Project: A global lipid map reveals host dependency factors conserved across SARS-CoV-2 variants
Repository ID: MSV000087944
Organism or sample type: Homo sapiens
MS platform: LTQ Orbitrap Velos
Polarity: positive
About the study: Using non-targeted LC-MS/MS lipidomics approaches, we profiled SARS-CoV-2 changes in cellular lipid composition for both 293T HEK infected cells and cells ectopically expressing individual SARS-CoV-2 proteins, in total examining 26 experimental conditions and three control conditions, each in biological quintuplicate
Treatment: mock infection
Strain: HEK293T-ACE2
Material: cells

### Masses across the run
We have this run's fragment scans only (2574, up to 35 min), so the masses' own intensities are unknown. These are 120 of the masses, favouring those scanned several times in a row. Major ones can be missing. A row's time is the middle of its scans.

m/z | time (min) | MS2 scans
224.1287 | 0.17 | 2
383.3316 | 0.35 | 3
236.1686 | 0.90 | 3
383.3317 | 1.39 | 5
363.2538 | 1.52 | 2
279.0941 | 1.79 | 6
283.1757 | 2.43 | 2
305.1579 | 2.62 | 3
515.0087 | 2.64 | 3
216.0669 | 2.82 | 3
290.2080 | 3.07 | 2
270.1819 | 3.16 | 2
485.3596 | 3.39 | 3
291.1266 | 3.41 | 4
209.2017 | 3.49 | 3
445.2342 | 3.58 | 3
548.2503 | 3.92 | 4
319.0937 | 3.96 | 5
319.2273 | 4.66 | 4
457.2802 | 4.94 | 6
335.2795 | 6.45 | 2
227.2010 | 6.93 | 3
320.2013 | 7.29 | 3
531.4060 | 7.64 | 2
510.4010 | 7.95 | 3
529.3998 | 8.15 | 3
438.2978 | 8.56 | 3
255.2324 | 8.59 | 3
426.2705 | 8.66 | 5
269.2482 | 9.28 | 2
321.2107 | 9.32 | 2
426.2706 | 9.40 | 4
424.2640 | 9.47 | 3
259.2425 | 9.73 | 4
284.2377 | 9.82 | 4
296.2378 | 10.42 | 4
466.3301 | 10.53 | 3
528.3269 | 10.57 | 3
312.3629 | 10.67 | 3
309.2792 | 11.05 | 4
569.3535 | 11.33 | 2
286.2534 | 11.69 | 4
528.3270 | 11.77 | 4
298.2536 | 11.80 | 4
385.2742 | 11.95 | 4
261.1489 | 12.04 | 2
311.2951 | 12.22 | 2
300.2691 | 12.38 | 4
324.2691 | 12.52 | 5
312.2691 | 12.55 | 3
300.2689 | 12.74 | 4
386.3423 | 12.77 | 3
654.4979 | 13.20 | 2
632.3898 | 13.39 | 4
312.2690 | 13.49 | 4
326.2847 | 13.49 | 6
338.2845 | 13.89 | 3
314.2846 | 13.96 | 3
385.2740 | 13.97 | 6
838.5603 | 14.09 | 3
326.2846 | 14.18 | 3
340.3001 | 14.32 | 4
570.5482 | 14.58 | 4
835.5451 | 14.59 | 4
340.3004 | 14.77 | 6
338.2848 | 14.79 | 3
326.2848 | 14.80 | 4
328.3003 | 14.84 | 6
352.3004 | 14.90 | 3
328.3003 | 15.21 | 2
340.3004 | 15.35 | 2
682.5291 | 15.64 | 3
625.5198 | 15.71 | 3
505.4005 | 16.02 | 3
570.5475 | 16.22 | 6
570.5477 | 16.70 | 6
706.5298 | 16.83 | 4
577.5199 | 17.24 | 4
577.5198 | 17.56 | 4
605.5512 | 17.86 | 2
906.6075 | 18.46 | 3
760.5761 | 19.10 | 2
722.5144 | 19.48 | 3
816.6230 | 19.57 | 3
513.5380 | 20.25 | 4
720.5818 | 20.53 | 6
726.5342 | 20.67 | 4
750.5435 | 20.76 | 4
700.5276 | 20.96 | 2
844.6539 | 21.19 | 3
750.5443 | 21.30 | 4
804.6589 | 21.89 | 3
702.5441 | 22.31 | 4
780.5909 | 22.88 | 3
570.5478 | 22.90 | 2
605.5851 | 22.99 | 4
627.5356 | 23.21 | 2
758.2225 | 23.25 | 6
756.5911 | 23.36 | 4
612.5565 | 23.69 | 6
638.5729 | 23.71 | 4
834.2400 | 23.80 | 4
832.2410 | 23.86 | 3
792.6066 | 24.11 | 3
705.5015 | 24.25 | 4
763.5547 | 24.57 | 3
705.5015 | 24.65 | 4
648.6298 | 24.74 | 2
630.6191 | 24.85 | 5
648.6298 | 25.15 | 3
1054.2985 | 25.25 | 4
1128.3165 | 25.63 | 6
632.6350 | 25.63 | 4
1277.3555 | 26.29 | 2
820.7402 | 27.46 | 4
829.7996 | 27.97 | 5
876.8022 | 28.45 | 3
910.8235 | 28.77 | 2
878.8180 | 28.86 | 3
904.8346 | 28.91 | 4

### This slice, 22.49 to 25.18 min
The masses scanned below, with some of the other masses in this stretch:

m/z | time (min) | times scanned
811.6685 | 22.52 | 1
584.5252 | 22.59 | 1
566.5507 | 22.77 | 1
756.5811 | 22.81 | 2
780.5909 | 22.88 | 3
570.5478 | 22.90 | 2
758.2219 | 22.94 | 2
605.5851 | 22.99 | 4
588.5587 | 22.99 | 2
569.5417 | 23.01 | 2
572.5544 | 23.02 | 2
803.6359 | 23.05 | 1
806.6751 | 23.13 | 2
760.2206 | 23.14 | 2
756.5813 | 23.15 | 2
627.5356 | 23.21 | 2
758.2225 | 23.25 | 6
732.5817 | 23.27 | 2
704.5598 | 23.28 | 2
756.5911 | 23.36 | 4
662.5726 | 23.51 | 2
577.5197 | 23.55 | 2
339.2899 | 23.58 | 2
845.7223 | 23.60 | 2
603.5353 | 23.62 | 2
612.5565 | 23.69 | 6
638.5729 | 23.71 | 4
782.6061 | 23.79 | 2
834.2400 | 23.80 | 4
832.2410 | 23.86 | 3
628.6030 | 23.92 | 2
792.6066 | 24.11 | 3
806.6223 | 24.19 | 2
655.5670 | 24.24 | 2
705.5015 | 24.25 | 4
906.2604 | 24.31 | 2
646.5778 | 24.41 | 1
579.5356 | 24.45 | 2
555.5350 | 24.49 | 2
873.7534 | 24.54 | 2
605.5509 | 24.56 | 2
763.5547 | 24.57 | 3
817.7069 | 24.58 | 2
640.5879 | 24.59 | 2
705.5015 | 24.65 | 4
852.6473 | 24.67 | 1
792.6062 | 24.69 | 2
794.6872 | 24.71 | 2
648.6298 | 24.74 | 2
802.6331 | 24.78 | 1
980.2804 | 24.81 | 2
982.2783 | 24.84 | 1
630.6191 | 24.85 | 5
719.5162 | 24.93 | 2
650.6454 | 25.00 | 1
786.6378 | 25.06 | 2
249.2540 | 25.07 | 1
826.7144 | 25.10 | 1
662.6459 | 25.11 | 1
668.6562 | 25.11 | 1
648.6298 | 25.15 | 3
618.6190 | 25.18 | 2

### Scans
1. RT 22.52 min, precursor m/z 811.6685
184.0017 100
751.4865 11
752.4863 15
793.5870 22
Tentatively the lipid SM 42:3;O2 (C47H91N2O6P, [M+H]+). A better scan would help confirm this. Confidence 0.68.
Fragment ions:
m/z 184.0017 C3H7NO6P+

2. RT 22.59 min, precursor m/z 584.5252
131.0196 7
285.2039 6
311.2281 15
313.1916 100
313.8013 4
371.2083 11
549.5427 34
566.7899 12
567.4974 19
Best ion formula, uncertain: C35H70NO5+. Much of the strong signal is not assigned to this ion.

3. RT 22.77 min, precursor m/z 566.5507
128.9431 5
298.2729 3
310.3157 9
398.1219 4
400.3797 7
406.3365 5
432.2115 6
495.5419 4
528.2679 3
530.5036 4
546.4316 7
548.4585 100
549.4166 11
Best ion formula, uncertain: C36H72NO3+. A better scan would help confirm this. Much of the strong signal is not assigned to this ion.

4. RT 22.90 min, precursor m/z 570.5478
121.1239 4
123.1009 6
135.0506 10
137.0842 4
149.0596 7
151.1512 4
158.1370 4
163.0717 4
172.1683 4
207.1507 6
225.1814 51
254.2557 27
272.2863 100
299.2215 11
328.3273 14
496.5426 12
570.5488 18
Best ion formula, uncertain: C35H72NO4+. A better scan would help confirm this. Much of the strong signal is not assigned to this ion.

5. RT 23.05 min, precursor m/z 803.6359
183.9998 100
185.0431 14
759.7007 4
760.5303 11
Best ion formula, uncertain: C45H89NO8P+. The selected precursor is its M+1 isotope peak.

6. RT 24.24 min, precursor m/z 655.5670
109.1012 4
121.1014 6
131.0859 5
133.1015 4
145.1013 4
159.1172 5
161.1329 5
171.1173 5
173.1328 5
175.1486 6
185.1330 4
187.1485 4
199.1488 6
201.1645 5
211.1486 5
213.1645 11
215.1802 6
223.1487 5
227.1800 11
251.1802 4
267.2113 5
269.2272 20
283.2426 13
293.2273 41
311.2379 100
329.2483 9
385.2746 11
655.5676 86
Composition C43H75O4+; not identified further. Confidence 0.99. Likely class: Glycerolipids.
Fragment ions:
m/z 109.1012 C8H13+
m/z 121.1014 C9H13+
m/z 131.0859 C10H11+
m/z 133.1015 C10H13+
m/z 145.1013 C11H13+
m/z 159.1172 C12H15+
m/z 161.1329 C12H17+
m/z 171.1173 C13H15+
m/z 173.1328 C13H17+
m/z 175.1486 C13H19+
m/z 185.1330 C14H17+
m/z 187.1485 C14H19+
m/z 199.1488 C15H19+
m/z 201.1645 C15H21+
m/z 211.1486 C16H19+
m/z 213.1645 C16H21+
m/z 215.1802 C16H23+
m/z 223.1487 C17H19+
m/z 227.1800 C17H23+
m/z 251.1802 C19H23+
m/z 267.2113 C20H27+
m/z 269.2272 C20H29+
m/z 283.2426 C21H31+
m/z 293.2273 C22H29+
m/z 311.2379 C22H31O+
m/z 329.2483 C22H33O2+
m/z 385.2746 C25H37O3+
m/z 655.5676 C43H75O4+ (precursor)

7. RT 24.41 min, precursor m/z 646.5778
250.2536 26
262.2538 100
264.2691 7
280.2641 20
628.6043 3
Composition C41H76NO4+; not identified further. Confidence 0.98.
Fragment ions:
m/z 250.2536 C17H32N+
m/z 262.2538 C18H32N+
m/z 264.2691 C18H34N+
m/z 280.2641 C18H34NO+

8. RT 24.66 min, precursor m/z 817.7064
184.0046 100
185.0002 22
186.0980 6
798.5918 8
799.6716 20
Best ion formula, uncertain: C47H96N2O6P+. The selected precursor is its M+2 isotope peak.

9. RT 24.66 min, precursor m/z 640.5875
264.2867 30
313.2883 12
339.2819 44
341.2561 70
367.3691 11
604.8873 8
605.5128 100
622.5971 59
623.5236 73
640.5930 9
Composition C39H78NO5+; not identified further. A better scan would help confirm this. Much of the strong signal is not assigned to this ion.

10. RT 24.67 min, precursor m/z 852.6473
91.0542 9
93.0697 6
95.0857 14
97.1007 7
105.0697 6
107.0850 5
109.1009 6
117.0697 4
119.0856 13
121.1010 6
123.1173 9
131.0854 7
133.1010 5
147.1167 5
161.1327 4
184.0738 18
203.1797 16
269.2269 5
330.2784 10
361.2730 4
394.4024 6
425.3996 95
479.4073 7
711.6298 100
Composition C49H91NO8P+; not identified further. Confidence 0.99. Likely class: Glycerophospholipids.
Fragment ions:
m/z 91.0542 C7H7+
m/z 93.0697 C7H9+
m/z 95.0857 C7H11+
m/z 97.1007 C7H13+
m/z 105.0697 C8H9+
m/z 107.0850 C8H11+
m/z 109.1009 C8H13+
m/z 119.0856 C9H11+
m/z 121.1010 C9H13+
m/z 123.1173 C9H15+
m/z 131.0854 C10H11+
m/z 133.1010 C10H13+
m/z 147.1167 C11H15+
m/z 184.0738 C5H15NO4P+
m/z 203.1797 C15H23+
m/z 269.2269 C20H29+
m/z 425.3996 C27H53O3+
m/z 711.6298 C47H83O4+ (C2H8NO4P lost)

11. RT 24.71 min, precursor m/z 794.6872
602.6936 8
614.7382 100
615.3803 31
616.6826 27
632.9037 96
Composition C48H92NO7+; not identified further. A better scan would help confirm this. Much of the strong signal is not assigned to this ion.

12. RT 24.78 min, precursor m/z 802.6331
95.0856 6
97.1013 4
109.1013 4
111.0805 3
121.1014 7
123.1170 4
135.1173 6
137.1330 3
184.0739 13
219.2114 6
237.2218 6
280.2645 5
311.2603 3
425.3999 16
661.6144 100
Composition C45H89NO8P+; not identified further. Confidence 1.00.
Fragment ions:
m/z 95.0856 C7H11+
m/z 109.1013 C8H13+
m/z 121.1014 C9H13+
m/z 123.1170 C9H15+
m/z 135.1173 C10H15+
m/z 184.0739 C5H15NO4P+
m/z 219.2114 C16H27+
m/z 237.2218 C16H29O+
m/z 280.2645 C18H34NO+
m/z 425.3999 C27H53O3+
m/z 661.6144 C43H81O4+ (C2H8NO4P lost)

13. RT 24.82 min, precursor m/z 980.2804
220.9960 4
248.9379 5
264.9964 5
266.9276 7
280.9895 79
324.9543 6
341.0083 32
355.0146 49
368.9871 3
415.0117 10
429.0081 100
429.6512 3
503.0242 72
Likely siloxane background ion. A better scan would help confirm this. Confidence 0.93.

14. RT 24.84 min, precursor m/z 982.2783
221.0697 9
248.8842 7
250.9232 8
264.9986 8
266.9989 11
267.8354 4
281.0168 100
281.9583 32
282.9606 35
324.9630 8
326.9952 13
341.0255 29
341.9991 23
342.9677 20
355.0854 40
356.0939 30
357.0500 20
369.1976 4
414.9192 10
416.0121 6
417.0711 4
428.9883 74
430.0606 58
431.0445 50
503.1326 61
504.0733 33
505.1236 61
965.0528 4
Likely siloxane background ion. A better scan would help confirm this. Confidence 0.93.

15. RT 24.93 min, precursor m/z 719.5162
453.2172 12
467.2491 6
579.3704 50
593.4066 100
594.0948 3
Best ion formula, uncertain: C46H72O4P+. A better scan would help confirm this.

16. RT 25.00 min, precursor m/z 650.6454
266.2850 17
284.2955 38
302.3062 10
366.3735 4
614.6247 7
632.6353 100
Tentatively the lipid Cer 42:1;O2 (C42H83NO3, [M+H]+). Confidence 0.67.
Fragment ions:
m/z 266.2850 C18H36N+
m/z 284.2955 C18H38NO+
m/z 302.3062 C18H40NO2+
m/z 614.6247 C42H80NO+ (2 H2O lost)
m/z 632.6353 C42H82NO2+ (H2O lost)

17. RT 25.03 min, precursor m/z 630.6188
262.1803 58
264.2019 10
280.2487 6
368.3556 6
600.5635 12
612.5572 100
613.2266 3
Composition C42H80NO2+; not identified further. A better scan would help confirm this. Much of the strong signal is not assigned to this ion.

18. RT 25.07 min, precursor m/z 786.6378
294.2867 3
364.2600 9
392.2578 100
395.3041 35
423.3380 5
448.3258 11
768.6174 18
Tentatively the lipid PE O-40:2 (C45H88NO7P, [M+H]+). A better scan would help confirm this. Confidence 0.56.
Fragment ions:
m/z 392.2578 C19H39NO5P+
m/z 395.3041 C23H41NO4+•

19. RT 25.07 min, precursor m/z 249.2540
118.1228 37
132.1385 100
Fragments with one fitting formula: 132.1385 C7H18NO+, 118.1228 C6H16NO+.

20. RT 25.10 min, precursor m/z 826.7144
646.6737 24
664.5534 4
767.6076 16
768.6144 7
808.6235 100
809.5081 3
Best ion formula, uncertain: C49H96NO8+. A better scan would help confirm this. Much of the strong signal is not assigned to this ion.

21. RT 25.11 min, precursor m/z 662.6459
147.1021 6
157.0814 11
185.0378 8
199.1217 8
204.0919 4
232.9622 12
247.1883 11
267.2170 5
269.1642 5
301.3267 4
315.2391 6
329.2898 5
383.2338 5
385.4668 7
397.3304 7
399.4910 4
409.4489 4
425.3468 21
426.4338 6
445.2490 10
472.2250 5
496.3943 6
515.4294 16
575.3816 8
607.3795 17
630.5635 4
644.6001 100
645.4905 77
Best ion formula, uncertain: C43H84NO3+. A better scan would help confirm this. Much of the strong signal is not assigned to this ion.

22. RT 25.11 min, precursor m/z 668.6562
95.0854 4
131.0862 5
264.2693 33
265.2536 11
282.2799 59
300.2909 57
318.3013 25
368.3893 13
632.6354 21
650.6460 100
Ion C42H86NO4+, likely [M+H]+ of C42H85NO4; structure open. Confidence 0.99. Likely class: Sphingolipids.
Fragment ions:
m/z 131.0862 C10H11+
m/z 264.2693 C18H34N+
m/z 265.2536 C18H33O+
m/z 282.2799 C18H36NO+
m/z 300.2909 C18H38NO2+
m/z 318.3013 C18H40NO3+
m/z 368.3893 C24H50NO+
m/z 632.6354 C42H82NO2+ (2 H2O lost)
m/z 650.6460 C42H84NO3+ (H2O lost)

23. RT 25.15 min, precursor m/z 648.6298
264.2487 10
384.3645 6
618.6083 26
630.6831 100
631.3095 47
Composition C42H82NO3+; not identified further. A better scan would help confirm this. Much of the strong signal is not assigned to this ion.

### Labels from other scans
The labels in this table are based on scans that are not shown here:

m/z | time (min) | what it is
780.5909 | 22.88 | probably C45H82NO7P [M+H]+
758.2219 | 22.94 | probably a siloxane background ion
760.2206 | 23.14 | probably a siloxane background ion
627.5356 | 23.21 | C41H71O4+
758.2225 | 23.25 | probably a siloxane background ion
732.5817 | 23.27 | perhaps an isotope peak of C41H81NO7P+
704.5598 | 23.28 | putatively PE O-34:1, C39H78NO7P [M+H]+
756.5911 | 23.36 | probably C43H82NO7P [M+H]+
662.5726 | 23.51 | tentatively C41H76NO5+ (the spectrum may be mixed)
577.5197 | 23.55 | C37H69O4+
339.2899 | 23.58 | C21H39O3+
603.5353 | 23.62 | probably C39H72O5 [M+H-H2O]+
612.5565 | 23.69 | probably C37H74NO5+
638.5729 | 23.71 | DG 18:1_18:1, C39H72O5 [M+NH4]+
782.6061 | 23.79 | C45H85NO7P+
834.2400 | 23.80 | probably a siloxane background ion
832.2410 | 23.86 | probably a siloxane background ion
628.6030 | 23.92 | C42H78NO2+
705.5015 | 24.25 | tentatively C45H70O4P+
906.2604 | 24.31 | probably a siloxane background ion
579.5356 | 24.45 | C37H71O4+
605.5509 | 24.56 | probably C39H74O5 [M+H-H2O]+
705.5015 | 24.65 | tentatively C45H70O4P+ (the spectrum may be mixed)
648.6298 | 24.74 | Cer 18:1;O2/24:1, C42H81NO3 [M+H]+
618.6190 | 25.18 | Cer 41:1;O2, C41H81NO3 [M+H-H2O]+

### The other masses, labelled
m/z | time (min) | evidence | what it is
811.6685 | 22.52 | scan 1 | tentatively SM 42:3;O2, C47H91N2O6P [M+H]+
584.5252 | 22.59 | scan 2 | tentatively C35H70NO5+ (the spectrum may be mixed)
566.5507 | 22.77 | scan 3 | tentatively C36H72NO3+ (the spectrum may be mixed)
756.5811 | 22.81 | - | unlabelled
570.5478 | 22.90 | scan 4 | tentatively C35H72NO4+ (the spectrum may be mixed)
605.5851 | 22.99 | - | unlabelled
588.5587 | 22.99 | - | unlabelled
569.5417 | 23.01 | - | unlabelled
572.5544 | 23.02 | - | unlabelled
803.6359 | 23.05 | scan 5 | perhaps an isotope peak of C45H89NO8P+
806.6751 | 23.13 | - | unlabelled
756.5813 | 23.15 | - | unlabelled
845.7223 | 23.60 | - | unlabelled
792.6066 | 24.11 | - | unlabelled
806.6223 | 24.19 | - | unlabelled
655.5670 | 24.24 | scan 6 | C43H75O4+
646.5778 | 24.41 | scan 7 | C41H76NO4+
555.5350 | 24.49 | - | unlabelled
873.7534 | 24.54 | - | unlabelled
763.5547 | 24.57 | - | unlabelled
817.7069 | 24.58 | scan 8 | perhaps an isotope peak of C47H96N2O6P+
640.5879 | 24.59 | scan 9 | probably C39H78NO5+ (the spectrum may be mixed)
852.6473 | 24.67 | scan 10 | C49H91NO8P+
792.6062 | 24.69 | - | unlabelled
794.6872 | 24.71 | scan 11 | probably C48H92NO7+ (the spectrum may be mixed)
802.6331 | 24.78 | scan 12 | C45H89NO8P+
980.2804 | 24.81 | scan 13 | probably a siloxane background ion
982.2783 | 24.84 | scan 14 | probably a siloxane background ion
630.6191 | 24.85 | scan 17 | probably C42H80NO2+ (the spectrum may be mixed)
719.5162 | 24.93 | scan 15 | tentatively C46H72O4P+
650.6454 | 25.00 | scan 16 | tentatively Cer 42:1;O2, C42H83NO3 [M+H]+
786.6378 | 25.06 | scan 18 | tentatively PE O-40:2, C45H88NO7P [M+H]+
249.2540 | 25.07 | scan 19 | unlabelled
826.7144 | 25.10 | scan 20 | tentatively C49H96NO8+ (the spectrum may be mixed)
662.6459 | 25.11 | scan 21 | tentatively C43H84NO3+ (the spectrum may be mixed)
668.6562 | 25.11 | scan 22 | probably C42H85NO4 [M+H]+
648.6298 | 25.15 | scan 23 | probably C42H82NO3+ (the spectrum may be mixed)